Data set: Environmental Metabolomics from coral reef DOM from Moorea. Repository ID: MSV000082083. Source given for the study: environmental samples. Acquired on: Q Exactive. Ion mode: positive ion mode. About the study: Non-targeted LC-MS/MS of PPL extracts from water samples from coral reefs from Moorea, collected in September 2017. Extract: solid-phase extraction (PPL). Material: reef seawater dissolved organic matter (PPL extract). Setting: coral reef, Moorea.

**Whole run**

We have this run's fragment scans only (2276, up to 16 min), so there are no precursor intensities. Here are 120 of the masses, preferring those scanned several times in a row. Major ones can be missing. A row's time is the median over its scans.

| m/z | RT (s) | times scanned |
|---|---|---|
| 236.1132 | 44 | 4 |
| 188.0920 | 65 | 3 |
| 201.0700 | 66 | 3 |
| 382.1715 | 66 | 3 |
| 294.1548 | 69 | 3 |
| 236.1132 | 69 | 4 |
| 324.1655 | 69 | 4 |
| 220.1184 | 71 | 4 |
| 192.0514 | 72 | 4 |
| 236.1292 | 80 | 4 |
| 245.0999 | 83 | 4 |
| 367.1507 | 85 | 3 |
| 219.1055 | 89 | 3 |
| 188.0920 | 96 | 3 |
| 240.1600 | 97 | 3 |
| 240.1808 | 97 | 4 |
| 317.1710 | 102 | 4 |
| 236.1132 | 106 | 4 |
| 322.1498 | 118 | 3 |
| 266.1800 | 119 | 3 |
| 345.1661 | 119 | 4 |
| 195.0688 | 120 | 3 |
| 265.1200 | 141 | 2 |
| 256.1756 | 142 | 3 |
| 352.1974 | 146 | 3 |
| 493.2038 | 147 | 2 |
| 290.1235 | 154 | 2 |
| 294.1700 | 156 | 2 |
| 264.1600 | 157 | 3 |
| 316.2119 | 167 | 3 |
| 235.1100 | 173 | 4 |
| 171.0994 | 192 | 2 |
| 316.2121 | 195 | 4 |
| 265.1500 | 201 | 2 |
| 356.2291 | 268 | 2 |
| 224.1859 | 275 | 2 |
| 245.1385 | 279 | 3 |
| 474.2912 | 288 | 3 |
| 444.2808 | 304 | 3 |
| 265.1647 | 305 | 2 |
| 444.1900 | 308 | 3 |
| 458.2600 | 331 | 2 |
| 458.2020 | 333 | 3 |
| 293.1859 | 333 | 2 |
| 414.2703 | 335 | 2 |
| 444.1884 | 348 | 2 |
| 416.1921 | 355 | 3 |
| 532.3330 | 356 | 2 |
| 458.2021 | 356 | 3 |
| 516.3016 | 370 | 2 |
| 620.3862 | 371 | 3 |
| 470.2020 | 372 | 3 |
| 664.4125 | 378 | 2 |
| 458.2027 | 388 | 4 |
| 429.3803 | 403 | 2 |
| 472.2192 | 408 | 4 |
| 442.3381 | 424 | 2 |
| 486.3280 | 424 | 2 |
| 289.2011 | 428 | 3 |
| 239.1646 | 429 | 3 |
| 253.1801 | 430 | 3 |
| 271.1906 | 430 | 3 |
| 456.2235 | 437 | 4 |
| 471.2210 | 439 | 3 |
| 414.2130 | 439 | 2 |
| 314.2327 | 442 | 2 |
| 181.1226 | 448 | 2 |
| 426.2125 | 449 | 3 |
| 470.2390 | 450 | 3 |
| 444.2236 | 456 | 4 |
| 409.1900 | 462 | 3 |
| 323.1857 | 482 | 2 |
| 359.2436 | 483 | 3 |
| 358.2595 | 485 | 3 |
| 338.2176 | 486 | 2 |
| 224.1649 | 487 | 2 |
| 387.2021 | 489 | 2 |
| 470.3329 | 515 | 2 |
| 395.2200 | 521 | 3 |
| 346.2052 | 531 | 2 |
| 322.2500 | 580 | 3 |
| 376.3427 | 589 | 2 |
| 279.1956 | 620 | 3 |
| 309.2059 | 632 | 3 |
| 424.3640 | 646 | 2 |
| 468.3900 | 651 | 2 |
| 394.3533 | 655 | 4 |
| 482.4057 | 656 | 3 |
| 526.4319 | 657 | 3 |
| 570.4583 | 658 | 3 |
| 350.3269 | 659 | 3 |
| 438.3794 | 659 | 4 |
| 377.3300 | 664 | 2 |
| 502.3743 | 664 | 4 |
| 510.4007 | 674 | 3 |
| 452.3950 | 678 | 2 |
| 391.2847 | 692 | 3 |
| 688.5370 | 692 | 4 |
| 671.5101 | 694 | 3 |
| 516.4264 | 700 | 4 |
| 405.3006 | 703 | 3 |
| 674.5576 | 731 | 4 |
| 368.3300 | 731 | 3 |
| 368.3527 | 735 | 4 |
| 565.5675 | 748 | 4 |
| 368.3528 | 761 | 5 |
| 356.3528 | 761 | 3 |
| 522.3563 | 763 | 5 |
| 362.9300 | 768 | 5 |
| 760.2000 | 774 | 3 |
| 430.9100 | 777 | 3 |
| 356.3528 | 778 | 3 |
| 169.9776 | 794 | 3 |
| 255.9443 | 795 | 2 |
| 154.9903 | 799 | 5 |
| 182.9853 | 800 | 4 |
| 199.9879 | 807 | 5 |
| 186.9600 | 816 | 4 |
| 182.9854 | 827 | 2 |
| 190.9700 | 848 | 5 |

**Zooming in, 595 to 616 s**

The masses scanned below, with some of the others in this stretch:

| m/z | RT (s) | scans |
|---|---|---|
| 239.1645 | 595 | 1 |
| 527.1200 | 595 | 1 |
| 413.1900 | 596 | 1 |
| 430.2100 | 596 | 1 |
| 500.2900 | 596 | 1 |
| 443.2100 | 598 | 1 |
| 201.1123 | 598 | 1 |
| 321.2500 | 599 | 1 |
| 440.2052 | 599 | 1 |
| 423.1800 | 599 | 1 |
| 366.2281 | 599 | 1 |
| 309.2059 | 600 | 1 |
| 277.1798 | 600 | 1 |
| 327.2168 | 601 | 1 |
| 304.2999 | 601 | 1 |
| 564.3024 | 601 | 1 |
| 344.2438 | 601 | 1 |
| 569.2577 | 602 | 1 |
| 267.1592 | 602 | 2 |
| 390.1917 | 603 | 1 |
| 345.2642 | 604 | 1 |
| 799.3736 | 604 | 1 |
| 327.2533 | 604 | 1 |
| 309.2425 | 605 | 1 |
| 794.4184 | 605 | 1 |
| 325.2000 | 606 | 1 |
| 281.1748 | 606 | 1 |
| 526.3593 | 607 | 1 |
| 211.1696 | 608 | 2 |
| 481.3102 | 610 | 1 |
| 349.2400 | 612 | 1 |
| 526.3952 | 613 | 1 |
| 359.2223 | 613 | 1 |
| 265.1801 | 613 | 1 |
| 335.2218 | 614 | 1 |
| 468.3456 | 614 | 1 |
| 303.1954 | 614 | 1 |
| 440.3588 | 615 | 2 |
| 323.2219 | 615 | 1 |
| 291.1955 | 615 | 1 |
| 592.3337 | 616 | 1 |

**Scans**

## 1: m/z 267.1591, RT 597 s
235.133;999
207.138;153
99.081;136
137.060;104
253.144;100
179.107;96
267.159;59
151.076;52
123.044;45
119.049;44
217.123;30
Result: The ion is C15H23O4+. Estimated probability 1.00.
Peaks:
- 99.081 C6H11O+
- 119.049 C8H7O+
- 123.044 C7H7O2+
- 137.060 C8H9O2+
- 151.076 C9H11O2+
- 179.107 C11H15O2+
- 207.138 C13H19O2+
- 235.133 C14H19O3+
- 253.144 C14H21O4+
- 267.159 C15H23O4+ precursor

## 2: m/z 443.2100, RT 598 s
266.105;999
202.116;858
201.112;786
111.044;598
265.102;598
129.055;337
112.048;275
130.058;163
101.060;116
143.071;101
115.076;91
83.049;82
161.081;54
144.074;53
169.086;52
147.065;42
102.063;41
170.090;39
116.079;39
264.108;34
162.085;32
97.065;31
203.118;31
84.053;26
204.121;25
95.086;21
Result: By mass alone: 169.086 C9H13O3+, 161.081 C7H13O4+, 143.071 C7H11O3+, 129.055 C6H9O3+, 115.076 C6H11O2+, 111.044 C6H7O2+, 101.060 C5H9O2+, 83.049 C5H7O+. No formula scored well. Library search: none.

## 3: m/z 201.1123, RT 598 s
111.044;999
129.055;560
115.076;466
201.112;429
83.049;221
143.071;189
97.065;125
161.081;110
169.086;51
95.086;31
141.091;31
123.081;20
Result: The ion is C10H17O4+. Estimated probability 1.00.
Peaks:
- 83.049 C5H7O+
- 97.065 C6H9O+
- 111.044 C6H7O2+
- 115.076 C6H11O2+
- 129.055 C6H9O3+
- 143.071 C7H11O3+
- 161.081 C7H13O4+
- 169.086 C9H13O3+
- 201.112 C10H17O4+ precursor

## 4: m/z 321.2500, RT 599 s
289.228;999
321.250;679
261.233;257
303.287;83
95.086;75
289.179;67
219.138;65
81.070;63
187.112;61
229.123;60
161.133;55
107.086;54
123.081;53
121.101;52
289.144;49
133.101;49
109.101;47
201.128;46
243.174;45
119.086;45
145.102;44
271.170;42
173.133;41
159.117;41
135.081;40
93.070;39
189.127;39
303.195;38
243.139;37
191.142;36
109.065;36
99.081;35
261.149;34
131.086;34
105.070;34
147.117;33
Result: By mass alone: 121.101 C9H13+, 107.086 C8H11+, 95.086 C7H11+, 81.070 C6H9+. No formula scored well. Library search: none.

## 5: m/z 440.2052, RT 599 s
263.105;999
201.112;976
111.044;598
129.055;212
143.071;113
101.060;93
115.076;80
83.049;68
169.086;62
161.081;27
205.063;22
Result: Ion formula probably C19H35ClNO8+. Estimated probability 0.55.
Peaks:
- 83.049 C5H7O+
- 101.060 C5H9O2+
- 111.044 C6H7O2+
- 115.076 C6H11O2+
- 129.055 C6H9O3+
- 143.071 C7H11O3+
- 169.086 C9H13O3+
- 201.112 C10H17O4+
- 263.105 C12H20ClO4+

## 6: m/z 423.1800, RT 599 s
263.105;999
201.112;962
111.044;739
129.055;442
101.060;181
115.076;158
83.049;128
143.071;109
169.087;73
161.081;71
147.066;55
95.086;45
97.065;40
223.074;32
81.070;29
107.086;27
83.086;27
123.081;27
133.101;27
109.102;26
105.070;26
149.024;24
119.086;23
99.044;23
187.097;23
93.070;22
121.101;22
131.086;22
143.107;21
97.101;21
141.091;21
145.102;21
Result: Ion formula probably C19H32ClO8+. Another ion of the same compound would help confirm this. Estimated probability 0.69.
Peaks:
- 83.049 C5H7O+
- 95.086 C7H11+
- 97.065 C6H9O+
- 101.060 C5H9O2+
- 111.044 C6H7O2+
- 115.076 C6H11O2+
- 129.055 C6H9O3+
- 143.071 C7H11O3+
- 147.066 C6H11O4+
- 161.081 C7H13O4+
- 169.087 C9H13O3+
- 201.112 C10H17O4+
- 263.105 C12H20ClO4+

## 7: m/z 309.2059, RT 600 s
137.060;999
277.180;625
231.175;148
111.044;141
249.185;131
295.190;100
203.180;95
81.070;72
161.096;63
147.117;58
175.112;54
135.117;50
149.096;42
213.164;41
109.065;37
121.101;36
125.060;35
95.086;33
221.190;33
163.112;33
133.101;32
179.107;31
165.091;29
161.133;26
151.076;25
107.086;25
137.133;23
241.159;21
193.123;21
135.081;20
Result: Ion C18H29O4+, likely [M+H]+ of C18H28O4; structure open. Estimated probability 0.80.
Peaks:
- 81.070 C6H9+
- 111.044 C6H7O2+
- 135.117 C10H15+
- 137.060 C8H9O2+
- 147.117 C11H15+
- 149.096 C10H13O+
- 161.096 C11H13O+
- 175.112 C12H15O+
- 203.180 C15H23+
- 213.164 C16H21+
- 231.175 C16H23O+
- 249.185 C16H25O2+
- 277.180 C17H25O3+
- 295.190 C17H27O4+

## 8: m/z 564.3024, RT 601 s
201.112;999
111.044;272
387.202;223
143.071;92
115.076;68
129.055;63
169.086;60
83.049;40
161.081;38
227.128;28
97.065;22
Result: Ion C26H46NO12+, likely [M+NH4]+ of C26H42O12; structure open. Estimated probability 0.98. Likely class: Carboxylic acids and derivatives.
Peaks:
- 111.044 C6H7O2+
- 115.076 C6H11O2+
- 129.055 C6H9O3+
- 143.071 C7H11O3+
- 169.086 C9H13O3+
- 201.112 C10H17O4+
- 387.202 C19H31O8+

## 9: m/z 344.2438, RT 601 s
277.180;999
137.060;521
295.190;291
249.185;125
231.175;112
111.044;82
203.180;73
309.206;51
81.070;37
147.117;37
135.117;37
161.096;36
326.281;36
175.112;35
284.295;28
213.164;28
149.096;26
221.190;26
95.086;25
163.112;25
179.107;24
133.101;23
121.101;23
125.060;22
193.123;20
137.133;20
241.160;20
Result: Ion C18H34NO5+, likely [M+NH4]+ of C18H30O5; structure open. Estimated probability 0.99.
Possible structures for C18H30O5 [M+NH4]+ (probability):
- 21% 11-(2-methoxy-3,4-dimethyl-5-oxofuran-2-yl)undecanoic acid, COC1(CCCCCCCCCCC(=O)O)OC(=O)C(C)=C1C
- 5% COC(=O)CCCCCCCCCCC1(O)OC(=O)C(C)=C1C
- 4% methyl 13-oxo-13-(2-oxooxolan-3-yl)tridecanoate, COC(=O)CCCCCCCCCCCC(=O)C1CCOC1=O
- 70% something else
Peaks:
- 111.044 C6H7O2+
- 137.060 C8H9O2+
- 203.180 C15H23+
- 231.175 C16H23O+
- 249.185 C16H25O2+
- 277.180 C17H25O3+
- 295.190 C17H27O4+
- 309.206 C18H29O4+

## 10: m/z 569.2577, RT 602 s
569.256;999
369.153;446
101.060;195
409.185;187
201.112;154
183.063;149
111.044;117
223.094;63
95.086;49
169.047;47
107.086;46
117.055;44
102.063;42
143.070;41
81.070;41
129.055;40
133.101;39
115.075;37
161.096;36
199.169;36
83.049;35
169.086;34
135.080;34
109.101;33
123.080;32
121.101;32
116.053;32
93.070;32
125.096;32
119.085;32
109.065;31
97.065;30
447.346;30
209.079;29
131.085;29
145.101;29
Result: Elutes with scan 8, and the two masses fit one molecule, C26H42O12, as [M+NH4]+ there and [M+Na]+ here. The ion is then C26H42NaO12+.
Peaks:
- 81.070 C6H9+
- 83.049 C5H7O+
- 93.070 C7H9+
- 95.086 C7H11+
- 97.065 C6H9O+
- 101.060 C5H9O2+
- 107.086 C8H11+
- 109.065 C7H9O+
- 109.101 C8H13+
- 111.044 C6H7O2+
- 115.075 C6H11O2+
- 117.055 C5H9O3+
- 119.085 C9H11+
- 121.101 C9H13+
- 123.080 C8H11O+
- 125.096 C8H13O+
- 129.055 C6H9O3+
- 131.085 C10H11+
- 133.101 C10H13+
- 135.080 C9H11O+
- 143.070 C7H11O3+
- 145.101 C11H13+
- 161.096 C11H13O+
- 169.047 C6H10NaO4+
- 169.086 C9H13O3+
- 183.063 C7H12NaO4+
- 199.169 C12H23O2+
- 201.112 C10H17O4+
- 209.079 C9H14NaO4+
- 223.094 C10H16NaO4+
- 369.153 C16H26NaO8+
- 409.185 C19H30NaO8+
- 569.256 C26H42NaO12+ precursor

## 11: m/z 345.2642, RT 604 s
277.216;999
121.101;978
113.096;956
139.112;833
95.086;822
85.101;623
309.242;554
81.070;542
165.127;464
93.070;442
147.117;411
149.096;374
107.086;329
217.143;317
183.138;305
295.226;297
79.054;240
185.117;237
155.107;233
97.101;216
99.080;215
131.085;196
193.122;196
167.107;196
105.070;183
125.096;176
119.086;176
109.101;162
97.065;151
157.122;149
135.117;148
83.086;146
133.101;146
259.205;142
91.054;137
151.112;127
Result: Tentatively the lipid FA 18:1;O3 methyl ester (C19H36O5, [M+H]+). Estimated probability 0.54.
Peaks:
- 79.054 C6H7+
- 81.070 C6H9+
- 83.086 C6H11+
- 85.101 C6H13+
- 91.054 C7H7+
- 93.070 C7H9+
- 95.086 C7H11+
- 97.065 C6H9O+
- 97.101 C7H13+
- 99.080 C6H11O+
- 105.070 C8H9+
- 107.086 C8H11+
- 109.101 C8H13+
- 113.096 C7H13O+
- 119.086 C9H11+
- 121.101 C9H13+
- 125.096 C8H13O+
- 131.085 C10H11+
- 133.101 C10H13+
- 135.117 C10H15+
- 139.112 C9H15O+
- 147.117 C11H15+
- 149.096 C10H13O+
- 151.112 C10H15O+
- 155.107 C9H15O2+
- 157.122 C9H17O2+
- 165.127 C11H17O+
- 167.107 C10H15O2+
- 183.138 C11H19O2+
- 185.117 C10H17O3+
- 217.143 C11H21O4+
- 259.205 C18H27O+
- 277.216 C18H29O2+
- 295.226 C18H31O3+
- 309.242 C19H33O3+

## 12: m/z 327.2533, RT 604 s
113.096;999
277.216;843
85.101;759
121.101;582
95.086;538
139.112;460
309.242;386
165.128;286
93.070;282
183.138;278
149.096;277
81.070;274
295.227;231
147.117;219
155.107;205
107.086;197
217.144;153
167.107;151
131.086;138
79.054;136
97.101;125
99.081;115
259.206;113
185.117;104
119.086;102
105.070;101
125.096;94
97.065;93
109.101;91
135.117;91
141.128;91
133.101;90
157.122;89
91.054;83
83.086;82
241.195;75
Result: Appears at about the same time as scan 11, and together they fit one molecule, C19H36O5, as [M+H]+ there and [M+H-H2O]+ here. That would make the ion C19H35O4+.
Peaks:
- 79.054 C6H7+
- 81.070 C6H9+
- 83.086 C6H11+
- 85.101 C6H13+
- 91.054 C7H7+
- 93.070 C7H9+
- 95.086 C7H11+
- 97.065 C6H9O+
- 97.101 C7H13+
- 99.081 C6H11O+
- 105.070 C8H9+
- 107.086 C8H11+
- 109.101 C8H13+
- 113.096 C7H13O+
- 119.086 C9H11+
- 121.101 C9H13+
- 125.096 C8H13O+
- 131.086 C10H11+
- 133.101 C10H13+
- 135.117 C10H15+
- 139.112 C9H15O+
- 141.128 C9H17O+
- 147.117 C11H15+
- 149.096 C10H13O+
- 155.107 C9H15O2+
- 157.122 C9H17O2+
- 165.128 C11H17O+
- 167.107 C10H15O2+
- 183.138 C11H19O2+
- 185.117 C10H17O3+
- 217.144 C11H21O4+
- 241.195 C18H25+
- 259.206 C18H27O+
- 277.216 C18H29O2+
- 295.227 C18H31O3+
- 309.242 C19H33O3+

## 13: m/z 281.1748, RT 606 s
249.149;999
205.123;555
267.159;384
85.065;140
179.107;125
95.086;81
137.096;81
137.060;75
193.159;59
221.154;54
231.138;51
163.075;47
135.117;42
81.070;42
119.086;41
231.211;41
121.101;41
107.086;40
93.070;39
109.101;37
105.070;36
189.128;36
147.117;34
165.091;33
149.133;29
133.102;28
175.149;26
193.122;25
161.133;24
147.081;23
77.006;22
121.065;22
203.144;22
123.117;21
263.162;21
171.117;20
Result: Ion C16H25O4+, likely [M+H]+ of C16H24O4; structure open. Estimated probability 0.96.
Peaks:
- 81.070 C6H9+
- 85.065 C5H9O+
- 95.086 C7H11+
- 107.086 C8H11+
- 119.086 C9H11+
- 121.101 C9H13+
- 135.117 C10H15+
- 137.060 C8H9O2+
- 137.096 C9H13O+
- 163.075 C10H11O2+
- 179.107 C11H15O2+
- 193.159 C13H21O+
- 205.123 C13H17O2+
- 221.154 C14H21O2+
- 231.138 C15H19O2+
- 249.149 C15H21O3+
- 267.159 C15H23O4+

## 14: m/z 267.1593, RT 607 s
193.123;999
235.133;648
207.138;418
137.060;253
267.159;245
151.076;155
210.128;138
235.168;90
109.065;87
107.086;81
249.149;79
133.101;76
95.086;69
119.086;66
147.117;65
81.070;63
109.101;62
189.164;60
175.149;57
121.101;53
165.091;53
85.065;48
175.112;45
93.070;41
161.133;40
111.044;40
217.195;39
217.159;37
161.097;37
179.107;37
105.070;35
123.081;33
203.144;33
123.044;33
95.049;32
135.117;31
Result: The ion is C15H23O4+. Estimated probability 1.00.
Peaks:
- 81.070 C6H9+
- 85.065 C5H9O+
- 93.070 C7H9+
- 95.086 C7H11+
- 107.086 C8H11+
- 109.065 C7H9O+
- 109.101 C8H13+
- 111.044 C6H7O2+
- 119.086 C9H11+
- 121.101 C9H13+
- 133.101 C10H13+
- 137.060 C8H9O2+
- 147.117 C11H15+
- 151.076 C9H11O2+
- 161.133 C12H17+
- 165.091 C10H13O2+
- 175.112 C12H15O+
- 175.149 C13H19+
- 189.164 C14H21+
- 193.123 C12H17O2+
- 207.138 C13H19O2+
- 235.133 C14H19O3+
- 249.149 C15H21O3+
- 267.159 C15H23O4+ precursor

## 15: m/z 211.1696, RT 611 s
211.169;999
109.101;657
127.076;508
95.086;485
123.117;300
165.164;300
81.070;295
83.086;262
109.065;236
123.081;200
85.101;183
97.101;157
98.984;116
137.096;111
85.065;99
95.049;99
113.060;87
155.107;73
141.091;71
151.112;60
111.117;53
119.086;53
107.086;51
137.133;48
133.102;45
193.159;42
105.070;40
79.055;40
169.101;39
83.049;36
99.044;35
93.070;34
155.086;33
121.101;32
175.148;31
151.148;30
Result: The ion is C13H23O2+. Estimated probability 1.00.
Peaks:
- 79.055 C6H7+
- 81.070 C6H9+
- 83.049 C5H7O+
- 83.086 C6H11+
- 85.065 C5H9O+
- 85.101 C6H13+
- 93.070 C7H9+
- 95.049 C6H7O+
- 95.086 C7H11+
- 97.101 C7H13+
- 99.044 C5H7O2+
- 105.070 C8H9+
- 107.086 C8H11+
- 109.065 C7H9O+
- 109.101 C8H13+
- 111.117 C8H15+
- 113.060 C6H9O2+
- 121.101 C9H13+
- 123.081 C8H11O+
- 123.117 C9H15+
- 127.076 C7H11O2+
- 133.102 C10H13+
- 137.096 C9H13O+
- 137.133 C10H17+
- 141.091 C8H13O2+
- 151.112 C10H15O+
- 151.148 C11H19+
- 155.107 C9H15O2+
- 165.164 C12H21+
- 175.148 C13H19+
- 193.159 C13H21O+
- 211.169 C13H23O2+ precursor

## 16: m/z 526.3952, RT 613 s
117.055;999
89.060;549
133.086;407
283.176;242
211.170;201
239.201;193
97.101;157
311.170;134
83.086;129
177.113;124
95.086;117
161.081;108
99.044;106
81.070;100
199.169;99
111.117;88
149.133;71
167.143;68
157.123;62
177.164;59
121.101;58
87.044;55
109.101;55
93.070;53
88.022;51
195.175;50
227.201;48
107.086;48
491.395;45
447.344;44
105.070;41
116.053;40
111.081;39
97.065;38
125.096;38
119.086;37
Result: Ion C26H56NO9+, likely [M+NH4]+ of C26H52O9; structure open. Estimated probability 0.98.
Peaks:
- 81.070 C6H9+
- 83.086 C6H11+
- 87.044 C4H7O2+
- 89.060 C4H9O2+
- 93.070 C7H9+
- 95.086 C7H11+
- 97.101 C7H13+
- 99.044 C5H7O2+
- 105.070 C8H9+
- 107.086 C8H11+
- 109.101 C8H13+
- 111.117 C8H15+
- 117.055 C5H9O3+
- 121.101 C9H13+
- 133.086 C6H13O3+
- 149.133 C11H17+
- 157.123 C9H17O2+
- 161.081 C7H13O4+
- 167.143 C11H19O+
- 177.113 C8H17O4+
- 177.164 C13H21+
- 195.175 C13H23O+
- 199.169 C12H23O2+
- 211.170 C13H23O2+
- 227.201 C14H27O2+
- 239.201 C15H27O2+
- 283.176 C12H27O7+
- 311.170 C13H27O8+

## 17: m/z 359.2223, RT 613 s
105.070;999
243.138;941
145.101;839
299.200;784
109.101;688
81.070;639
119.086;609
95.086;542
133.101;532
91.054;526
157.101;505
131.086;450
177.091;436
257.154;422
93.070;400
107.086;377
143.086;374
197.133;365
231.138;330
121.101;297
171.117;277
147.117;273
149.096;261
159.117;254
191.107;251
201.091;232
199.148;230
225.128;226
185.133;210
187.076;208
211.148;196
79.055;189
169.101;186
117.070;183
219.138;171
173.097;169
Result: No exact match. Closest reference: FA 20:5;O ([M+H-H2O]+ 301.2162), shifted by +58.0055 (+C2H2O2). (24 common, 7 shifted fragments) That gives C22H31O4+. The formula is firmer than the structure.
Peaks:
- 79.055 C6H7+
- 81.070 C6H9+
- 91.054 C7H7+
- 93.070 C7H9+
- 95.086 C7H11+
- 105.070 C8H9+
- 107.086 C8H11+
- 109.101 C8H13+
- 117.070 C9H9+
- 119.086 C9H11+
- 121.101 C9H13+
- 131.086 C10H11+
- 133.101 C10H13+
- 143.086 C11H11+
- 145.101 C11H13+
- 147.117 C11H15+
- 157.101 C12H13+
- 159.117 C12H15+
- 169.101 C13H13+
- 171.117 C13H15+
- 177.091 C11H13O2+
- 185.133 C14H17+
- 187.076 C12H11O2+
- 191.107 C12H15O2+
- 197.133 C15H17+
- 199.148 C15H19+
- 201.091 C13H13O2+
- 219.138 C14H19O2+
- 231.138 C15H19O2+
- 243.138 C16H19O2+
- 257.154 C17H21O2+
- 299.200 C20H27O2+

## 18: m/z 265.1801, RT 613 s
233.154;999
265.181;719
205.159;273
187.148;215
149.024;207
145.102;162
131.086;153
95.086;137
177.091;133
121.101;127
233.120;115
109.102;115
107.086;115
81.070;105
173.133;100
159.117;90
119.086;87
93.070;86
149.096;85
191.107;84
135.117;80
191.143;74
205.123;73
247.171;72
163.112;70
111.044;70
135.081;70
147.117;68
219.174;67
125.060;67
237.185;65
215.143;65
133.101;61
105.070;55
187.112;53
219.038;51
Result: Ion C16H25O3+, likely [M+H]+ of C16H24O3; structure open. Estimated probability 0.87.
Peaks:
- 81.070 C6H9+
- 93.070 C7H9+
- 95.086 C7H11+
- 105.070 C8H9+
- 107.086 C8H11+
- 109.102 C8H13+
- 111.044 C6H7O2+
- 119.086 C9H11+
- 121.101 C9H13+
- 125.060 C7H9O2+
- 131.086 C10H11+
- 133.101 C10H13+
- 135.081 C9H11O+
- 135.117 C10H15+
- 145.102 C11H13+
- 147.117 C11H15+
- 149.096 C10H13O+
- 159.117 C12H15+
- 163.112 C11H15O+
- 173.133 C13H17+
- 177.091 C11H13O2+
- 187.112 C13H15O+
- 187.148 C14H19+
- 191.107 C12H15O2+
- 191.143 C13H19O+
- 205.123 C13H17O2+
- 205.159 C14H21O+
- 215.143 C15H19O+
- 219.174 C15H23O+
- 233.154 C15H21O2+
- 237.185 C15H25O2+
- 265.181 C16H25O3+ precursor

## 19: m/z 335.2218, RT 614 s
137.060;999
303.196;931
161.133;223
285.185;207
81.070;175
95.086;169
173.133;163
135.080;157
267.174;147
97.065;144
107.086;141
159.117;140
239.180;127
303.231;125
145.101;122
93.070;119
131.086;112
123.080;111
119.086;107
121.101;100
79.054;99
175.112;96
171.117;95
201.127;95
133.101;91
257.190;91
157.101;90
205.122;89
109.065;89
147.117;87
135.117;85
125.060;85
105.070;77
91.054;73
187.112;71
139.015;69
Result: Ion C20H31O4+, likely [M+H]+ of C20H30O4; structure open. Estimated probability 0.90.
Peaks:
- 79.054 C6H7+
- 81.070 C6H9+
- 91.054 C7H7+
- 93.070 C7H9+
- 95.086 C7H11+
- 97.065 C6H9O+
- 105.070 C8H9+
- 107.086 C8H11+
- 109.065 C7H9O+
- 119.086 C9H11+
- 121.101 C9H13+
- 123.080 C8H11O+
- 125.060 C7H9O2+
- 131.086 C10H11+
- 133.101 C10H13+
- 135.080 C9H11O+
- 135.117 C10H15+
- 137.060 C8H9O2+
- 145.101 C11H13+
- 147.117 C11H15+
- 157.101 C12H13+
- 159.117 C12H15+
- 161.133 C12H17+
- 171.117 C13H15+
- 173.133 C13H17+
- 175.112 C12H15O+
- 187.112 C13H15O+
- 201.127 C14H17O+
- 205.122 C13H17O2+
- 239.180 C18H23+
- 257.190 C18H25O+
- 267.174 C19H23O+
- 285.185 C19H25O2+
- 303.196 C19H27O3+

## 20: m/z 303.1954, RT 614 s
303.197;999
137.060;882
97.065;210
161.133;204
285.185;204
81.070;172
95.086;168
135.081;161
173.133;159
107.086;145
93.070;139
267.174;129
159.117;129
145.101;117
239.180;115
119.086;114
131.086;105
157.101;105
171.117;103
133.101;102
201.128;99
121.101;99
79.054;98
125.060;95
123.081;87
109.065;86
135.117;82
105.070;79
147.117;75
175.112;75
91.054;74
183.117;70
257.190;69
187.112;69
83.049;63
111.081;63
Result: The ion is C19H27O3+. Estimated probability 1.00.
Peaks:
- 79.054 C6H7+
- 81.070 C6H9+
- 83.049 C5H7O+
- 91.054 C7H7+
- 93.070 C7H9+
- 95.086 C7H11+
- 97.065 C6H9O+
- 105.070 C8H9+
- 107.086 C8H11+
- 109.065 C7H9O+
- 111.081 C7H11O+
- 119.086 C9H11+
- 121.101 C9H13+
- 123.081 C8H11O+
- 125.060 C7H9O2+
- 131.086 C10H11+
- 133.101 C10H13+
- 135.081 C9H11O+
- 135.117 C10H15+
- 137.060 C8H9O2+
- 145.101 C11H13+
- 147.117 C11H15+
- 157.101 C12H13+
- 159.117 C12H15+
- 161.133 C12H17+
- 171.117 C13H15+
- 173.133 C13H17+
- 175.112 C12H15O+
- 183.117 C14H15+
- 187.112 C13H15O+
- 201.128 C14H17O+
- 239.180 C18H23+
- 257.190 C18H25O+
- 267.174 C19H23O+
- 285.185 C19H25O2+
- 303.197 C19H27O3+ precursor

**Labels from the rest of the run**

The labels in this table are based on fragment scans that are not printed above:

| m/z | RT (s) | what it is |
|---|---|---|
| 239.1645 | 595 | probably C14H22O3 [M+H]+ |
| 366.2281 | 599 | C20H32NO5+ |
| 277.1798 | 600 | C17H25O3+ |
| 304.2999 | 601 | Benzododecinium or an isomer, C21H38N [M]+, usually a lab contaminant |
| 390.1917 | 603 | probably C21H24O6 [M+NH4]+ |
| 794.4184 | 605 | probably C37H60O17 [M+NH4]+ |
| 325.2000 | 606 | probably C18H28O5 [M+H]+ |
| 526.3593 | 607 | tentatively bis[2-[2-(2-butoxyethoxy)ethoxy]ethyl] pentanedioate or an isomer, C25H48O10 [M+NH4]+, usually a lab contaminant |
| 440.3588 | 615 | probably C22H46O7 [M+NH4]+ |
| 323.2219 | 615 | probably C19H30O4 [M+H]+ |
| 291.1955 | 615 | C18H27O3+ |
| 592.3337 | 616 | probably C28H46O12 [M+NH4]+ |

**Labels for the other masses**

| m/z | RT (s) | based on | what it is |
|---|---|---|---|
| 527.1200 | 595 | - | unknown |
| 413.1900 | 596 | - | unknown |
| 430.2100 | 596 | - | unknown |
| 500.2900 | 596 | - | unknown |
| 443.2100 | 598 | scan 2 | unknown |
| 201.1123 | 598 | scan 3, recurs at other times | C10H17O4+ (perhaps background, or a peak's tail) |
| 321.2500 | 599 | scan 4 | unknown |
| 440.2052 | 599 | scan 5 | tentatively C19H35ClNO8+ |
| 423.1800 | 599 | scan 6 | tentatively C19H32ClO8+ |
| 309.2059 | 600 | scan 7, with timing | probably [M+H-H2O]+ of the molecule that gives 344.2438 (C18H30O5) |
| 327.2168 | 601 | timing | probably [M+H]+ of the molecule that gives 344.2438 (C18H30O5) |
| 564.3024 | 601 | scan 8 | probably C26H42O12 [M+NH4]+ |
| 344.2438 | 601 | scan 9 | probably C18H30O5 [M+NH4]+ |
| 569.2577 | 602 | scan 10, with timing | probably [M+Na]+ of the molecule that gives 564.3024 (C26H42O12) |
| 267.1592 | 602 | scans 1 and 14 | C15H23O4+ |
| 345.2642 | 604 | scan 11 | tentatively FA 18:1;O3 methyl ester, C19H36O5 [M+H]+ |
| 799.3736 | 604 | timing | probably [M+Na]+ of the molecule that gives 794.4184 (C37H60O17) |
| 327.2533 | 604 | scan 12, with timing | probably [M+H-H2O]+ of the molecule that gives 345.2642 (tentatively FA 18:1;O3 methyl ester) |
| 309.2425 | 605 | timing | probably [M+H-2H2O]+ of the molecule that gives 345.2642 (tentatively FA 18:1;O3 methyl ester) |
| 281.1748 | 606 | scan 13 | probably C16H24O4 [M+H]+ |
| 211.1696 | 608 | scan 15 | C13H23O2+ |
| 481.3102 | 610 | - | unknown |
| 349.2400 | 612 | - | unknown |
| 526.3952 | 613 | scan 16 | probably C26H52O9 [M+NH4]+ |
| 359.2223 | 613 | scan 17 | C22H31O4+ |
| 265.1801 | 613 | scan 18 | probably C16H24O3 [M+H]+ |
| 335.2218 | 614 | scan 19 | probably C20H30O4 [M+H]+ |
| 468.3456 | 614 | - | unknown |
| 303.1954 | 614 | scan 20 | C19H27O3+ |

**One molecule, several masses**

- At 601 s, 2 masses probably come from one molecule, C26H42O12: 564.3024 [M+NH4]+ and 569.2577 [M+Na]+.
- At 601 s, 3 masses probably come from one molecule, C18H30O5: 344.2438 [M+NH4]+, 327.2168 [M+H]+ and 309.2059 [M+H-H2O]+.
- At 604 s, 3 masses probably come from one molecule, tentatively FA 18:1;O3 methyl ester (C19H36O5): 345.2642 [M+H]+, 327.2533 [M+H-H2O]+ and 309.2425 [M+H-2H2O]+.
- At 605 s, 2 masses probably come from one molecule, C37H60O17: 794.4184 [M+NH4]+ and 799.3736 [M+Na]+.